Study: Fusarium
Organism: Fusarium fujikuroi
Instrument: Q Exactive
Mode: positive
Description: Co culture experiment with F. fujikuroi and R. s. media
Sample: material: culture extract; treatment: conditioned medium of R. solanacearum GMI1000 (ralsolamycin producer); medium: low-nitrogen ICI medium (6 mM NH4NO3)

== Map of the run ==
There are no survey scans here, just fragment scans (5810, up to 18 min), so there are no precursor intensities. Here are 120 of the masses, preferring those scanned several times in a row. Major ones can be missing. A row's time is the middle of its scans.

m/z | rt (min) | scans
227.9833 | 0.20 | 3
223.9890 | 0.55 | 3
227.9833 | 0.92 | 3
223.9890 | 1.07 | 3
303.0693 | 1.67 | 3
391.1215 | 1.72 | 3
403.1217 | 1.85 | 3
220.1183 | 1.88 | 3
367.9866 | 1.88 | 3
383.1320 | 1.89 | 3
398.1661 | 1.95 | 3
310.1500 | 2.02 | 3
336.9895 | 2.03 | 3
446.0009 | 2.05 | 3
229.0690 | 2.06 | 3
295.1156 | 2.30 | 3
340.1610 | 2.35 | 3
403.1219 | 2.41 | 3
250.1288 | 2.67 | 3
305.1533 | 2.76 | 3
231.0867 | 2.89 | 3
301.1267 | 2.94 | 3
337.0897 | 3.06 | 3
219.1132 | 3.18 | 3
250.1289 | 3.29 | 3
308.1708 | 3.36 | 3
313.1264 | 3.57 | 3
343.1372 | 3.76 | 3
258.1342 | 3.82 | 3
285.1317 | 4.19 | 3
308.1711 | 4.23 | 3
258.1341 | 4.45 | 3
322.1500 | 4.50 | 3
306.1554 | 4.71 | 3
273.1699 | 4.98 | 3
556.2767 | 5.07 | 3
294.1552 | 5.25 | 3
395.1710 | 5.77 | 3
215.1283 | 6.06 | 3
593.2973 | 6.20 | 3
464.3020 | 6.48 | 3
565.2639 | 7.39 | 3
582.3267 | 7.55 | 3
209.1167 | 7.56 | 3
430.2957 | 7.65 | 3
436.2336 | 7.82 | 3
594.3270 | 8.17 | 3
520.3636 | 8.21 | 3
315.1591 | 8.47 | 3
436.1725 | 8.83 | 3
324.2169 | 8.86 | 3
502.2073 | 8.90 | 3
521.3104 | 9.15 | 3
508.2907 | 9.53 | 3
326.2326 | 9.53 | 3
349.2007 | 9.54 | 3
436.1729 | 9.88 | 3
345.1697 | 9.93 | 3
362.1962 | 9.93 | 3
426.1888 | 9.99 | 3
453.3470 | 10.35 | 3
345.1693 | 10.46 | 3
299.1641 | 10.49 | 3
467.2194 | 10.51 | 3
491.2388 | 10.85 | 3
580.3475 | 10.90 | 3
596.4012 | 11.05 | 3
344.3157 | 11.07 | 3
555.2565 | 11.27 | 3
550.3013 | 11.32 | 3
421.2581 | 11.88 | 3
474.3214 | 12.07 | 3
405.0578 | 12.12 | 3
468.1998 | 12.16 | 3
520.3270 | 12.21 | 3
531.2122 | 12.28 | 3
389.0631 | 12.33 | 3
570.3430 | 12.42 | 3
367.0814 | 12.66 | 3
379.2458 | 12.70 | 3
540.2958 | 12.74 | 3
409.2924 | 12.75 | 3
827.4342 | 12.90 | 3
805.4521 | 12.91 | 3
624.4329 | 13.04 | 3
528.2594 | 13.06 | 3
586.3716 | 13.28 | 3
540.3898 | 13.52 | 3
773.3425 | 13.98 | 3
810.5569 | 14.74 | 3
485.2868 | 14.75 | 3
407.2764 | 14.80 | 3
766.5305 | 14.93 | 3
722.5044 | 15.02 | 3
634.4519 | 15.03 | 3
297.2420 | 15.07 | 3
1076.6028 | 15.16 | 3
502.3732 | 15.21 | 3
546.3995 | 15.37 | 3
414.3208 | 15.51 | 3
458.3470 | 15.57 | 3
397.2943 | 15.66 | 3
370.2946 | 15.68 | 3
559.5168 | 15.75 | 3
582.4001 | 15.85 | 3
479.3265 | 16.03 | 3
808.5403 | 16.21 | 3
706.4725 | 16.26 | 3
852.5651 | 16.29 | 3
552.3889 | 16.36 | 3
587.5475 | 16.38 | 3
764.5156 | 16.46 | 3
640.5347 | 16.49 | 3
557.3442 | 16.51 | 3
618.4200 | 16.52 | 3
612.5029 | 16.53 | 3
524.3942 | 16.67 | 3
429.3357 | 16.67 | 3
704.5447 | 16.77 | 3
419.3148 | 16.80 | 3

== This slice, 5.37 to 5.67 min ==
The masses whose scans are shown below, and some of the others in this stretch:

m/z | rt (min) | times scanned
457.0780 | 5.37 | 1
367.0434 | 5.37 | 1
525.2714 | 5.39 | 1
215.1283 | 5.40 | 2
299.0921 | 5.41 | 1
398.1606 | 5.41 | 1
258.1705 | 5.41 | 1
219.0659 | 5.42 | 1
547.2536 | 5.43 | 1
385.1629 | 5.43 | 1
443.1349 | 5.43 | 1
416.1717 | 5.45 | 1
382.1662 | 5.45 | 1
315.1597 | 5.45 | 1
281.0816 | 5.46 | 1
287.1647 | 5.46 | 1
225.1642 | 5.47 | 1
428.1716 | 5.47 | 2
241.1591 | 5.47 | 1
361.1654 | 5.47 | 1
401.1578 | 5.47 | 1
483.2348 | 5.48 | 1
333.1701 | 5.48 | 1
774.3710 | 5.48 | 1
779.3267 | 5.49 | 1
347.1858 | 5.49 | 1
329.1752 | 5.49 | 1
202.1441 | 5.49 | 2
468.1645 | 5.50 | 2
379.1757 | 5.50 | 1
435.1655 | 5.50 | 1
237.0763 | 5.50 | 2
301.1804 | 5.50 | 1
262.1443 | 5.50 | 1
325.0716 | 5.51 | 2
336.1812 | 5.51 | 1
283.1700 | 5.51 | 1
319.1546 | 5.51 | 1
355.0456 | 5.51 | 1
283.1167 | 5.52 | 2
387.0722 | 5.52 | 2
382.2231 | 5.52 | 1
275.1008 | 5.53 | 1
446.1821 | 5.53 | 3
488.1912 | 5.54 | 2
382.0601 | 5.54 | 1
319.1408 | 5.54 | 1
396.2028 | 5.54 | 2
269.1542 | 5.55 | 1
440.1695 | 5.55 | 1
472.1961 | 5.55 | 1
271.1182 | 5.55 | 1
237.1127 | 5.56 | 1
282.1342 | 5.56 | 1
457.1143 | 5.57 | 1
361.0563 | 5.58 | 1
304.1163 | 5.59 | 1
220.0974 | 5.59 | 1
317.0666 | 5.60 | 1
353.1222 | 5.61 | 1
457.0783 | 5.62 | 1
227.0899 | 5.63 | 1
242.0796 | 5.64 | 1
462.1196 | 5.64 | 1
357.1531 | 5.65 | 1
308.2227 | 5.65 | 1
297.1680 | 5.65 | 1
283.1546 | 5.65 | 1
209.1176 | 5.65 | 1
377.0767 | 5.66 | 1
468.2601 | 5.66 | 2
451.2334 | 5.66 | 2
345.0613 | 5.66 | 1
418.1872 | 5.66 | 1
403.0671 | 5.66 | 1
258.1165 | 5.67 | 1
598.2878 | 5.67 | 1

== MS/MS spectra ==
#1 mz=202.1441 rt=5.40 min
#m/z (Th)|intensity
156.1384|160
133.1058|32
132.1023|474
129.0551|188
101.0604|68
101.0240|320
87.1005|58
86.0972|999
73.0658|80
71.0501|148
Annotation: Likely formula C10H19NO3 ([M+H]+, ion C10H20NO3+). Likely class: Carboxylic acids and derivatives.
Peaks: 71.0501 = C4H7O+; 73.0658 = C4H9O+; 86.0972 = C5H12N+; 101.0240 = C4H5O3+; 101.0604 = C5H9O2+; 129.0551 = C6H9O3+; 132.1023 = C6H14NO2+; 156.1384 = C9H18NO+

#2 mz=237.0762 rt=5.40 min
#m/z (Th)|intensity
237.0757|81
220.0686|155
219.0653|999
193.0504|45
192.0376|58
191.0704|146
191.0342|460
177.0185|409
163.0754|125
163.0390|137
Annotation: Tentatively Orthosporin, CC(O)Cc1cc2cc(O)cc(O)c2c(=O)o1 (C12H12O5, [M+H]+). Likely class: Isocoumarins and derivatives.
Peaks: 163.0390 = C9H7O3+; 163.0754 = C10H11O2+; 177.0185 = C9H5O4+; 191.0342 = C10H7O4+; 191.0704 = C11H11O3+; 193.0504 = C10H9O4+; 219.0653 = C12H11O4+; 237.0757 = C12H13O5+ (precursor)
Ranked candidates for C12H12O5 [M+H]+: Orthosporin, CC(O)Cc1cc2cc(O)cc(O)c2c(=O)o1: 67%; none of these: 33%

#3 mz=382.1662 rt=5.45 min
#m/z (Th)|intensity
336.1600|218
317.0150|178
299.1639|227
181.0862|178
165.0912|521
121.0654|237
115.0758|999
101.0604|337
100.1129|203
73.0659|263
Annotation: Candidate ion formulas, none certain: C22H24NO5+ 0.47. By mass alone: 115.0758 C6H11O2+, 101.0604 C5H9O2+, 100.1129 C6H14N+, 73.0659 C4H9O+.

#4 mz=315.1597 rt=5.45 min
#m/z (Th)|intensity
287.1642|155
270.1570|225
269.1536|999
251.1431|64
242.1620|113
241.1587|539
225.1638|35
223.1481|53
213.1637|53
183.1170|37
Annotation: Composition C19H23O4+; not identified further.
Peaks: 213.1637 = C16H21+; 223.1481 = C17H19+; 241.1587 = C17H21O+; 251.1431 = C18H19O+; 269.1536 = C18H21O2+; 287.1642 = C18H23O3+

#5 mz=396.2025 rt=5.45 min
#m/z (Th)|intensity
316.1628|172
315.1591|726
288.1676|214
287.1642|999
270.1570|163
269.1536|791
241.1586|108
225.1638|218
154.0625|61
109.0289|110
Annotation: Likely formula C20H26O7 ([M+NH4]+, ion C20H30NO7+).
Peaks: 109.0289 = C6H5O2+; 225.1638 = C17H21+; 241.1586 = C17H21O+; 269.1536 = C18H21O2+; 287.1642 = C18H23O3+; 315.1591 = C19H23O4+

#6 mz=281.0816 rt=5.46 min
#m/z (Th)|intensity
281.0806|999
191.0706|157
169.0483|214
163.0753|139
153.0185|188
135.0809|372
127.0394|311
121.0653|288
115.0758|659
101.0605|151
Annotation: By mass alone: 127.0394 C6H7O3+, 115.0758 C6H11O2+, 101.0605 C5H9O2+.

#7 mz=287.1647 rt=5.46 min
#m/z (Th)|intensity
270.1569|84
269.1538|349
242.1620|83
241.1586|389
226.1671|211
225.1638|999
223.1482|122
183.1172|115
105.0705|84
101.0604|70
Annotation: Composition C18H23O3+; not identified further.
Peaks: 101.0604 = C5H9O2+; 105.0705 = C8H9+; 183.1172 = C14H15+; 223.1482 = C17H19+; 225.1638 = C17H21+; 241.1586 = C17H21O+; 269.1538 = C18H21O2+

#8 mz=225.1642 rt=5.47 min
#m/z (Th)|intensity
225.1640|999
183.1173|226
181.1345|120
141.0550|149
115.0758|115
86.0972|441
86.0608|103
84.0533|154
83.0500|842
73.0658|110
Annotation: Mass differences fit C3H6 to 183.1173.

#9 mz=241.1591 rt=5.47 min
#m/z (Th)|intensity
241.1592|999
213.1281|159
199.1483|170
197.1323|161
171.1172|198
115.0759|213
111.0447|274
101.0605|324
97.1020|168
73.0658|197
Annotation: Ion formula probably C17H21O+. Possibly formed in the source.
Peaks: 73.0658 = C4H9O+; 97.1020 = C7H13+; 171.1172 = C13H15+; 197.1323 = C15H17+; 199.1483 = C15H19+; 213.1281 = C15H17O+; 241.1592 = C17H21O+ (precursor)

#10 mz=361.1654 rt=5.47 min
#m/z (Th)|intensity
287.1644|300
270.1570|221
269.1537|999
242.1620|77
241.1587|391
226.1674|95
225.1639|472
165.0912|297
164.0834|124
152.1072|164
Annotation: Elutes with scan 5, and together they fit one molecule, C20H26O7, as [M+NH4]+ there and [M+H-H2O]+ here. So this ion is probably C20H25O6+.
Peaks: 164.0834 = C10H12O2+•; 165.0912 = C10H13O2+; 225.1639 = C17H21+; 241.1587 = C17H21O+; 269.1537 = C18H21O2+; 287.1644 = C18H23O3+

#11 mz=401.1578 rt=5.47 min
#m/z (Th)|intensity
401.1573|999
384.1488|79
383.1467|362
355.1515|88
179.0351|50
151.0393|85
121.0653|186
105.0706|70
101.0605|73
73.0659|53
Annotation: Appears at about the same time as scan 5, and the two masses fit one molecule, C20H26O7, as [M+NH4]+ there and [M+Na]+ here. Going by this scan only: By mass alone: 105.0706 C8H9+, 101.0605 C5H9O2+, 73.0659 C4H9O+.

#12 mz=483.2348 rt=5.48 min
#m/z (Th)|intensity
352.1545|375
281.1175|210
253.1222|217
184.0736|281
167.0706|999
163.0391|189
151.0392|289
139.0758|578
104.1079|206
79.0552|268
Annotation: Candidate ion formulas, none certain: C23H35N2O9+ 0.08. By mass alone: 104.1079 C5H14NO+, 79.0552 C6H7+.

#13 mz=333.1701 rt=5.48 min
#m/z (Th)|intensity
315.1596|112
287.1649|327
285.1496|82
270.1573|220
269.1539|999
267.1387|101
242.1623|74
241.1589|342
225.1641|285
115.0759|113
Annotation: Composition C19H25O5+; not identified further. Likely class: Prenol lipids.
Peaks: 115.0759 = C6H11O2+; 225.1641 = C17H21+; 241.1589 = C17H21O+; 267.1387 = C18H19O2+; 269.1539 = C18H21O2+; 285.1496 = C18H21O3+; 287.1649 = C18H23O3+; 315.1596 = C19H23O4+

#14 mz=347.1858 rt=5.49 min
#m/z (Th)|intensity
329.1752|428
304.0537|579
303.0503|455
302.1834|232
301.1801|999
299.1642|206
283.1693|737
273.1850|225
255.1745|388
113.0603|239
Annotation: Likely formula C20H26O5 ([M+H]+, ion C20H27O5+).
Peaks: 113.0603 = C6H9O2+; 255.1745 = C18H23O+; 273.1850 = C18H25O2+; 283.1693 = C19H23O2+; 299.1642 = C19H23O3+; 301.1801 = C19H25O3+; 329.1752 = C20H25O4+
Ranked candidates for C20H26O5 [M+H]+: Gibberellin A37, C=C1CC23CC1CCC2C12CCC(O)C(C)(C(=O)OC1)C2C3C(=O)O: 9%; Gibberellin A44, C=C1CC23CC1(O)CCC2C12CCCC(C)(C(=O)OC1)C2C3C(=O)O: 6%; 1beta-methyl-gibberellin A4, C=C1CC23CC1CCC2C12OC(=O)C(C)(C(O)CC1C)C2C3C(=O)O: 4%; none of these: 81%

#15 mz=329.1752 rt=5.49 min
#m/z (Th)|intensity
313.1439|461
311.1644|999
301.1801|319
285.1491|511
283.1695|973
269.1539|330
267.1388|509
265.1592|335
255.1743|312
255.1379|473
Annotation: Comes out with scan 14, and the two masses fit one molecule, C20H26O5, as [M+H]+ there and [M+H-H2O]+ here. So this ion is probably C20H25O4+.
Peaks: 255.1379 = C17H19O2+; 255.1743 = C18H23O+; 265.1592 = C19H21O+; 267.1388 = C18H19O2+; 269.1539 = C18H21O2+; 283.1695 = C19H23O2+; 285.1491 = C18H21O3+; 301.1801 = C19H25O3+; 311.1644 = C20H23O3+; 313.1439 = C19H21O4+

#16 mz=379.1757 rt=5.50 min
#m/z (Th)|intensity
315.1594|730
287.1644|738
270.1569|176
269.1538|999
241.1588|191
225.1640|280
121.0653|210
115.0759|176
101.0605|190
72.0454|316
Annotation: Appears at about the same time as scan 5, and the two masses fit one molecule, C20H26O7, as [M+NH4]+ there and [M+H]+ here. Going by this scan only: Candidate ion formulas, none certain: C21H23N4O3+ 0.58. If right, neutral C21H22N4O3, [M+H]+. Under C21H23N4O3+: assigned product ions: 269.1538 C18H21O2+, 241.1588 C17H21O+, 225.1640 C17H21+, 115.0759 C6H11O2+, 101.0605 C5H9O2+, 72.0454 C3H6NO+.

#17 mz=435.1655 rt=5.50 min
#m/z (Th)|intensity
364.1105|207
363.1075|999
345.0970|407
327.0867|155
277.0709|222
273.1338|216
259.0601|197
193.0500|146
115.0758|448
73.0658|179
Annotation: Candidate ion formulas, none certain: C22H27O9+ 0.75. If right, neutral C22H26O9, [M+H]+. Under C22H27O9+: assigned product ions: 363.1075 C18H19O8+, 345.0970 C18H17O7+, 277.0709 C14H13O6+, 273.1338 C13H21O6+, 259.0601 C14H11O5+, 193.0500 C10H9O4+, 115.0758 C6H11O2+, 73.0658 C4H9O+.

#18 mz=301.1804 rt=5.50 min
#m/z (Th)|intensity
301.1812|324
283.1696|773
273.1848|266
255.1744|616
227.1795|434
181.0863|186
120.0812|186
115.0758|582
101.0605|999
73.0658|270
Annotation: Precursor ion composition C19H25O3+; no structure assigned.
Peaks: 73.0658 = C4H9O+; 101.0605 = C5H9O2+; 115.0758 = C6H11O2+; 181.0863 = C10H13O3+; 227.1795 = C17H23+; 255.1744 = C18H23O+; 273.1848 = C18H25O2+; 283.1696 = C19H23O2+; 301.1812 = C19H25O3+ (precursor)

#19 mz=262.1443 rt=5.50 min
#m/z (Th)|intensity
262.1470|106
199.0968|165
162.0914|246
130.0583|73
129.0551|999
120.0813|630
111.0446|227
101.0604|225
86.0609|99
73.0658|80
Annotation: Likely formula C15H19NO3 ([M+H]+, ion C15H20NO3+). Likely class: Carboxylic acids and derivatives.
Peaks: 73.0658 = C4H9O+; 86.0609 = C4H8NO+; 101.0604 = C5H9O2+; 111.0446 = C6H7O2+; 120.0813 = C8H10N+; 129.0551 = C6H9O3+; 162.0914 = C10H12NO+; 262.1470 = C15H20NO3+ (precursor)

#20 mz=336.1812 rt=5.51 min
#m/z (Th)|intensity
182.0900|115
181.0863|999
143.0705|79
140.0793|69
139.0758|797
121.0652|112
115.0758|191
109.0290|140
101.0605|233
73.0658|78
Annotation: Candidate ion formulas, none certain: C18H26NO5+ 0.58. Under C18H26NO5+: assigned ions: 181.0863 C10H13O3+, 143.0705 C7H11O3+, 139.0758 C8H11O2+, 115.0758 C6H11O2+, 109.0290 C6H5O2+, 101.0605 C5H9O2+, 73.0658 C4H9O+.

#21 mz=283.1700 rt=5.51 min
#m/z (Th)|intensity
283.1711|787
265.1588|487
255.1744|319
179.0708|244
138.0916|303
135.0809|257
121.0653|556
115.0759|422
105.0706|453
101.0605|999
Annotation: By mass alone: 105.0706 C8H9+, 101.0605 C5H9O2+.

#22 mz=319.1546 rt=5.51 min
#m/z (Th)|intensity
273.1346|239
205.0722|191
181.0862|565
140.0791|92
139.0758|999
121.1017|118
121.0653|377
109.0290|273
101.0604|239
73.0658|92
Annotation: By mass alone: 121.1017 C9H13+, 109.0290 C6H5O2+, 101.0604 C5H9O2+, 73.0658 C4H9O+.

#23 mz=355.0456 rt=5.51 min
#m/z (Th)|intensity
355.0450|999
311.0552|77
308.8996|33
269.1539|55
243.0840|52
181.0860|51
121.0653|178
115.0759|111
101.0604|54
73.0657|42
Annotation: Candidate ion formulas, none certain: C10H17N2O8P2+ 0.38. By mass alone: 115.0759 C6H11O2+, 101.0604 C5H9O2+, 73.0657 C4H9O+.

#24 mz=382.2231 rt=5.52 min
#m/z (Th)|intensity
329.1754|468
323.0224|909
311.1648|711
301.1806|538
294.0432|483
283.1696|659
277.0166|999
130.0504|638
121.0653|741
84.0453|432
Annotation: Ion formula probably C20H32NO6+.
Peaks: 283.1696 = C19H23O2+; 301.1806 = C19H25O3+; 311.1648 = C20H23O3+; 329.1754 = C20H25O4+

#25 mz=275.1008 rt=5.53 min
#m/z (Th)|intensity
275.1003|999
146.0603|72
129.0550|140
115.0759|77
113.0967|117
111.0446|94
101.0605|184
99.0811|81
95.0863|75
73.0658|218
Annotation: By mass alone: 129.0550 C6H9O3+, 115.0759 C6H11O2+, 113.0967 C7H13O+, 111.0446 C6H7O2+, 101.0605 C5H9O2+, 99.0811 C6H11O+, 95.0863 C7H11+, 73.0658 C4H9O+.

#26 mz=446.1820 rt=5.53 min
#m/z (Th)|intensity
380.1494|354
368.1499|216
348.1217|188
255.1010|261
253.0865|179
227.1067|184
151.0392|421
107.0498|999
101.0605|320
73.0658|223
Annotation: Reads as metal adduct ion.

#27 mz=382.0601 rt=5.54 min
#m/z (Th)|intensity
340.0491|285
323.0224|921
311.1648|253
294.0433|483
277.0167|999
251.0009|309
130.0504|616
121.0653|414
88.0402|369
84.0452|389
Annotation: Candidate ion formulas, none certain: C16H16NO8S+ 0.13. By mass alone: 130.0504 C5H8NO3+, 88.0402 C3H6NO2+, 84.0452 C4H6NO+.

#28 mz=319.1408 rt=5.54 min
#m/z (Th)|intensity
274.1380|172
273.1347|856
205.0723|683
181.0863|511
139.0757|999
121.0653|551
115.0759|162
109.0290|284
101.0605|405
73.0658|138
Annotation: Candidate ion formulas, none certain: C15H19N4O4+ 0.30. By mass alone: 115.0759 C6H11O2+, 109.0290 C6H5O2+, 101.0605 C5H9O2+, 73.0658 C4H9O+.

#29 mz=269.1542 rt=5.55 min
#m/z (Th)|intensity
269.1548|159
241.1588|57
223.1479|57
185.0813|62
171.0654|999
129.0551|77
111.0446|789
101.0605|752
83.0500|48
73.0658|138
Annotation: Ion formula probably C18H21O2+. Possibly formed in the source.
Peaks: 73.0658 = C4H9O+; 83.0500 = C5H7O+; 101.0605 = C5H9O2+; 111.0446 = C6H7O2+; 223.1479 = C17H19+; 241.1588 = C17H21O+; 269.1548 = C18H21O2+ (precursor)

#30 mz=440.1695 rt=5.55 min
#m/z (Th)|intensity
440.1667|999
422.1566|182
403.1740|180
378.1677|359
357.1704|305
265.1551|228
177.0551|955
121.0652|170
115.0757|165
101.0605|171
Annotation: Candidate ion formulas, none certain: C17H31NO10P+ 0.32; C22H27NNaO7+ 0.11. By mass alone: 101.0605 C5H9O2+.

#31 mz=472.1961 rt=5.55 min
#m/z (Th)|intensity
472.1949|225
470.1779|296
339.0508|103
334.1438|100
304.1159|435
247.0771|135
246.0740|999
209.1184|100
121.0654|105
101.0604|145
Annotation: By mass alone: 101.0604 C5H9O2+.

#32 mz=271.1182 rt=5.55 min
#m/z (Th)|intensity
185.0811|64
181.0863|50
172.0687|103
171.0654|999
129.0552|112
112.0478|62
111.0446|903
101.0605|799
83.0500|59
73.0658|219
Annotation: Candidate ion formulas, none certain: C13H19O6+ 0.69. If right, neutral C13H18O6, [M+H]+. Under C13H19O6+: peaks explained: 185.0811 C9H13O4+, 181.0863 C10H13O3+, 171.0654 C8H11O4+, 129.0552 C6H9O3+, 111.0446 C6H7O2+, 101.0605 C5H9O2+, 83.0500 C5H7O+, 73.0658 C4H9O+.

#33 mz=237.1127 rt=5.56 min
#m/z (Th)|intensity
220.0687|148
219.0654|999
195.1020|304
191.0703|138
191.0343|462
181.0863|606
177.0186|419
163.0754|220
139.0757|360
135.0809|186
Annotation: Ion formula probably C13H17O4+. This spectrum alone may not be enough to confirm it. Some main peaks are unassigned, so the spectrum may be mixed.

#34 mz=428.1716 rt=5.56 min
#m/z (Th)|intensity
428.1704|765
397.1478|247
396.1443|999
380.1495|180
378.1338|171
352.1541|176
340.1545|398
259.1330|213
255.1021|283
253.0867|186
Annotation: Reads as metal adduct ion.

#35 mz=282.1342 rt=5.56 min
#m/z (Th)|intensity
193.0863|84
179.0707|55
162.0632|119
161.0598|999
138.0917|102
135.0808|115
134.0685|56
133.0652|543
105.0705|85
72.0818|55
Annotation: Ion formula probably C14H20NO5+.
Peaks: 72.0818 = C4H10N+; 105.0705 = C8H9+; 133.0652 = C9H9O+; 138.0917 = C8H12NO+; 161.0598 = C10H9O2+; 179.0707 = C10H11O3+; 193.0863 = C11H13O3+

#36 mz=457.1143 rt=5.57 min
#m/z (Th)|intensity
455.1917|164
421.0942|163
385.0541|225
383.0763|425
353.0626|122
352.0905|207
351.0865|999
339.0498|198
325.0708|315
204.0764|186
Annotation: Candidate ion formulas, none certain: C15H25N2O12S+ 0.16. Mass differences fit 2 H2O to 421.0942.

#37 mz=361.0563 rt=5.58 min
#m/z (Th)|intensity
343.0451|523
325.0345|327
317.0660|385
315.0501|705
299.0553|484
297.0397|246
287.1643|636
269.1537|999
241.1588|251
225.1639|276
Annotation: Ion formula probably C17H13O9+. Some main peaks are unassigned, so the spectrum may be mixed.

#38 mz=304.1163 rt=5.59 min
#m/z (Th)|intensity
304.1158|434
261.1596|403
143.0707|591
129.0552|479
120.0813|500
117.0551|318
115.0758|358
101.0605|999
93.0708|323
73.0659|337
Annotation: Ion formula probably C14H19NNaO5+. Another ion of the same compound would help confirm this.
Peaks: 73.0659 = C4H9O+; 93.0708 = C7H9+; 101.0605 = C5H9O2+; 115.0758 = C6H11O2+; 117.0551 = C5H9O3+; 120.0813 = C8H10N+; 129.0552 = C6H9O3+; 143.0707 = C7H11O3+; 304.1158 = C14H19NNaO5+ (precursor)

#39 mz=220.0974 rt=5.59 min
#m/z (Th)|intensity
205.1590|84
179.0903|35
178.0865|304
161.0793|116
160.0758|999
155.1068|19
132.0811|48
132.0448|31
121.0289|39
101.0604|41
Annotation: Composition C12H14NO3+; not identified further.
Peaks: 101.0604 = C5H9O2+; 132.0811 = C9H10N+; 160.0758 = C10H10NO+; 178.0865 = C10H12NO2+

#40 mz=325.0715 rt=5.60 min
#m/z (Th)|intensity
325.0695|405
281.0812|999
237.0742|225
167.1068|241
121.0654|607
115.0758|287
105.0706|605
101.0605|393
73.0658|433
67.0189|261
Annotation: By mass alone: 115.0758 C6H11O2+, 105.0706 C8H9+, 101.0605 C5H9O2+, 73.0658 C4H9O+, 67.0189 C4H3O+.

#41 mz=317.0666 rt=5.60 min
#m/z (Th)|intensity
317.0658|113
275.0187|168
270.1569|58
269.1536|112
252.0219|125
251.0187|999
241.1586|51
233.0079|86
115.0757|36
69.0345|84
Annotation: Candidate ion formulas, none certain: C16H13O7+ 0.54. Under C16H13O7+: assigned product ions: 275.0187 C13H7O7+, 251.0187 C11H7O7+, 69.0345 C4H5O+.

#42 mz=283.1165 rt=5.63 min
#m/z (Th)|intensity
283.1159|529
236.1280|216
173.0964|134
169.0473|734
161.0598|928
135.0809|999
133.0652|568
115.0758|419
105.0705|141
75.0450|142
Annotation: By mass alone: 115.0758 C6H11O2+, 105.0705 C8H9+, 75.0450 C3H7O2+.

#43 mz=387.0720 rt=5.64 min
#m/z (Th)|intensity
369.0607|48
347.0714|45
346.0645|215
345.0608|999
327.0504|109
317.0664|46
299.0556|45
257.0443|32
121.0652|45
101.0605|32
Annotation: Ion formula probably C19H15O9+.
Peaks: 299.0556 = C16H11O6+; 317.0664 = C16H13O7+; 327.0504 = C17H11O7+; 345.0608 = C17H13O8+; 369.0607 = C19H13O8+

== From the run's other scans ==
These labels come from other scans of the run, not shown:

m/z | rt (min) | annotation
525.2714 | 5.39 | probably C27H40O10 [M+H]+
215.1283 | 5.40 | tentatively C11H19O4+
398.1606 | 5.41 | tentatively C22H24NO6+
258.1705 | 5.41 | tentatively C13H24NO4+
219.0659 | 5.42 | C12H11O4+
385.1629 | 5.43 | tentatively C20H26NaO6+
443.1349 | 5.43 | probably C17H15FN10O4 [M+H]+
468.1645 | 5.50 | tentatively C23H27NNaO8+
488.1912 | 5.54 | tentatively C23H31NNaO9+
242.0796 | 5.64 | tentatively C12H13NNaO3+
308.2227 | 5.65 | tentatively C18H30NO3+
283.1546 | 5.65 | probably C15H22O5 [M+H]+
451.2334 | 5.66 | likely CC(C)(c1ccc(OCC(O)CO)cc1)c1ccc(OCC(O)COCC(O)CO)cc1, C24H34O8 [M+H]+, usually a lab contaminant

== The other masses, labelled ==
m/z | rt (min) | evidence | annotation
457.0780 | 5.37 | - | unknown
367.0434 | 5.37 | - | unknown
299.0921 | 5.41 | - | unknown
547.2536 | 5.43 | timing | probably [M+Na]+ of the molecule that gives 525.2714 (C27H40O10)
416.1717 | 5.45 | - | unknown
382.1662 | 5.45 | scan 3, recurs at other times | unknown (perhaps background, or a peak's tail)
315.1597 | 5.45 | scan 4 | C19H23O4+
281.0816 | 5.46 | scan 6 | unknown
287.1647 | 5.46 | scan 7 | C18H23O3+
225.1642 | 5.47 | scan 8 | unknown
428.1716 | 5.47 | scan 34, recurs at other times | probably a metal adduct ion (perhaps background, or a peak's tail)
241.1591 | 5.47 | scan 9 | tentatively C17H21O+
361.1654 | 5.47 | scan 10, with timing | probably [M+H-H2O]+ of the molecule that gives 396.2028 (C20H26O7)
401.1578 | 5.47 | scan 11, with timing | probably [M+Na]+ of the molecule that gives 396.2028 (C20H26O7)
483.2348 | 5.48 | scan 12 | unknown
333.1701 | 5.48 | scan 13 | C19H25O5+
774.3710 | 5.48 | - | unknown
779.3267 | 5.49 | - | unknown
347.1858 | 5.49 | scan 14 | probably C20H26O5 [M+H]+
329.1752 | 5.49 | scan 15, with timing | probably [M+H-H2O]+ of the molecule that gives 347.1858 (C20H26O5)
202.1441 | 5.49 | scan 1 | probably C10H19NO3 [M+H]+
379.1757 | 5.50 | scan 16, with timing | probably [M+H]+ of the molecule that gives 396.2028 (C20H26O7)
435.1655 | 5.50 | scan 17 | unknown
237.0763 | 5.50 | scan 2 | tentatively Orthosporin, C12H12O5 [M+H]+
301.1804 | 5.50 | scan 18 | C19H25O3+
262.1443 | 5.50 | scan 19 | probably C15H19NO3 [M+H]+
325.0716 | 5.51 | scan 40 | unknown
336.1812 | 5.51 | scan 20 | unknown
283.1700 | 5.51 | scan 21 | unknown
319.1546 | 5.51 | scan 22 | unknown
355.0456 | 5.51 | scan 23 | unknown
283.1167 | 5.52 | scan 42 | unknown
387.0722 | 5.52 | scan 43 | tentatively C19H15O9+
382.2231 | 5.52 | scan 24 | tentatively C20H32NO6+
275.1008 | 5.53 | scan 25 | unknown
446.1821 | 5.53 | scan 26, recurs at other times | probably a metal adduct ion (perhaps background, or a peak's tail)
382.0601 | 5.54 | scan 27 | unknown
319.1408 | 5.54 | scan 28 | unknown
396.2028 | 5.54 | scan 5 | probably C20H26O7 [M+NH4]+
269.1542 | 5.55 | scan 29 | tentatively C18H21O2+
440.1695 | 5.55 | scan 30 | unknown
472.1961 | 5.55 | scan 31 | unknown
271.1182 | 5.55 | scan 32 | unknown
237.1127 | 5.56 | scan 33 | tentatively C13H17O4+ (the spectrum may be mixed)
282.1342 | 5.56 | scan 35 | tentatively C14H20NO5+
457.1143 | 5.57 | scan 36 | unknown
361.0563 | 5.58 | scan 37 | tentatively C17H13O9+ (the spectrum may be mixed)
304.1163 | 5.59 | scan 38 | tentatively C14H19NNaO5+
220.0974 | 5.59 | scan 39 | C12H14NO3+
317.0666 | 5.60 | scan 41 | unknown
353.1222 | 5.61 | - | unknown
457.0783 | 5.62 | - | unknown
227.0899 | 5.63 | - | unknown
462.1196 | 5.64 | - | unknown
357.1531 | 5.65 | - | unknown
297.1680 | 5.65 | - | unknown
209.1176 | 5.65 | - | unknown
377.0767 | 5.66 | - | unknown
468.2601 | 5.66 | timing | probably [M+NH4]+ of the molecule that gives 451.2334 (C24H34O8), usually a lab contaminant
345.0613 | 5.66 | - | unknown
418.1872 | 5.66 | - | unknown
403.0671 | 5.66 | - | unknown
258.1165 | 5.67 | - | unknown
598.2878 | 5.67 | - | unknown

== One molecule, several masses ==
- At 5.39 min, 2 masses probably come from one molecule, C27H40O10: 525.2714 [M+H]+ and 547.2536 [M+Na]+.
- At 5.49 min, 2 masses probably come from one molecule, C20H26O5: 347.1858 [M+H]+ and 329.1752 [M+H-H2O]+.
- At 5.54 min, 4 masses probably come from one molecule, C20H26O7: 396.2028 [M+NH4]+, 379.1757 [M+H]+, 401.1578 [M+Na]+ and 361.1654 [M+H-H2O]+.
- At 5.66 min, 2 masses probably come from one molecule, likely CC(C)(c1ccc(OCC(O)CO)cc1)c1ccc(OCC(O)COCC(O)CO)cc1 (C24H34O8), usually a lab contaminant: 451.2334 [M+H]+ and 468.2601 [M+NH4]+.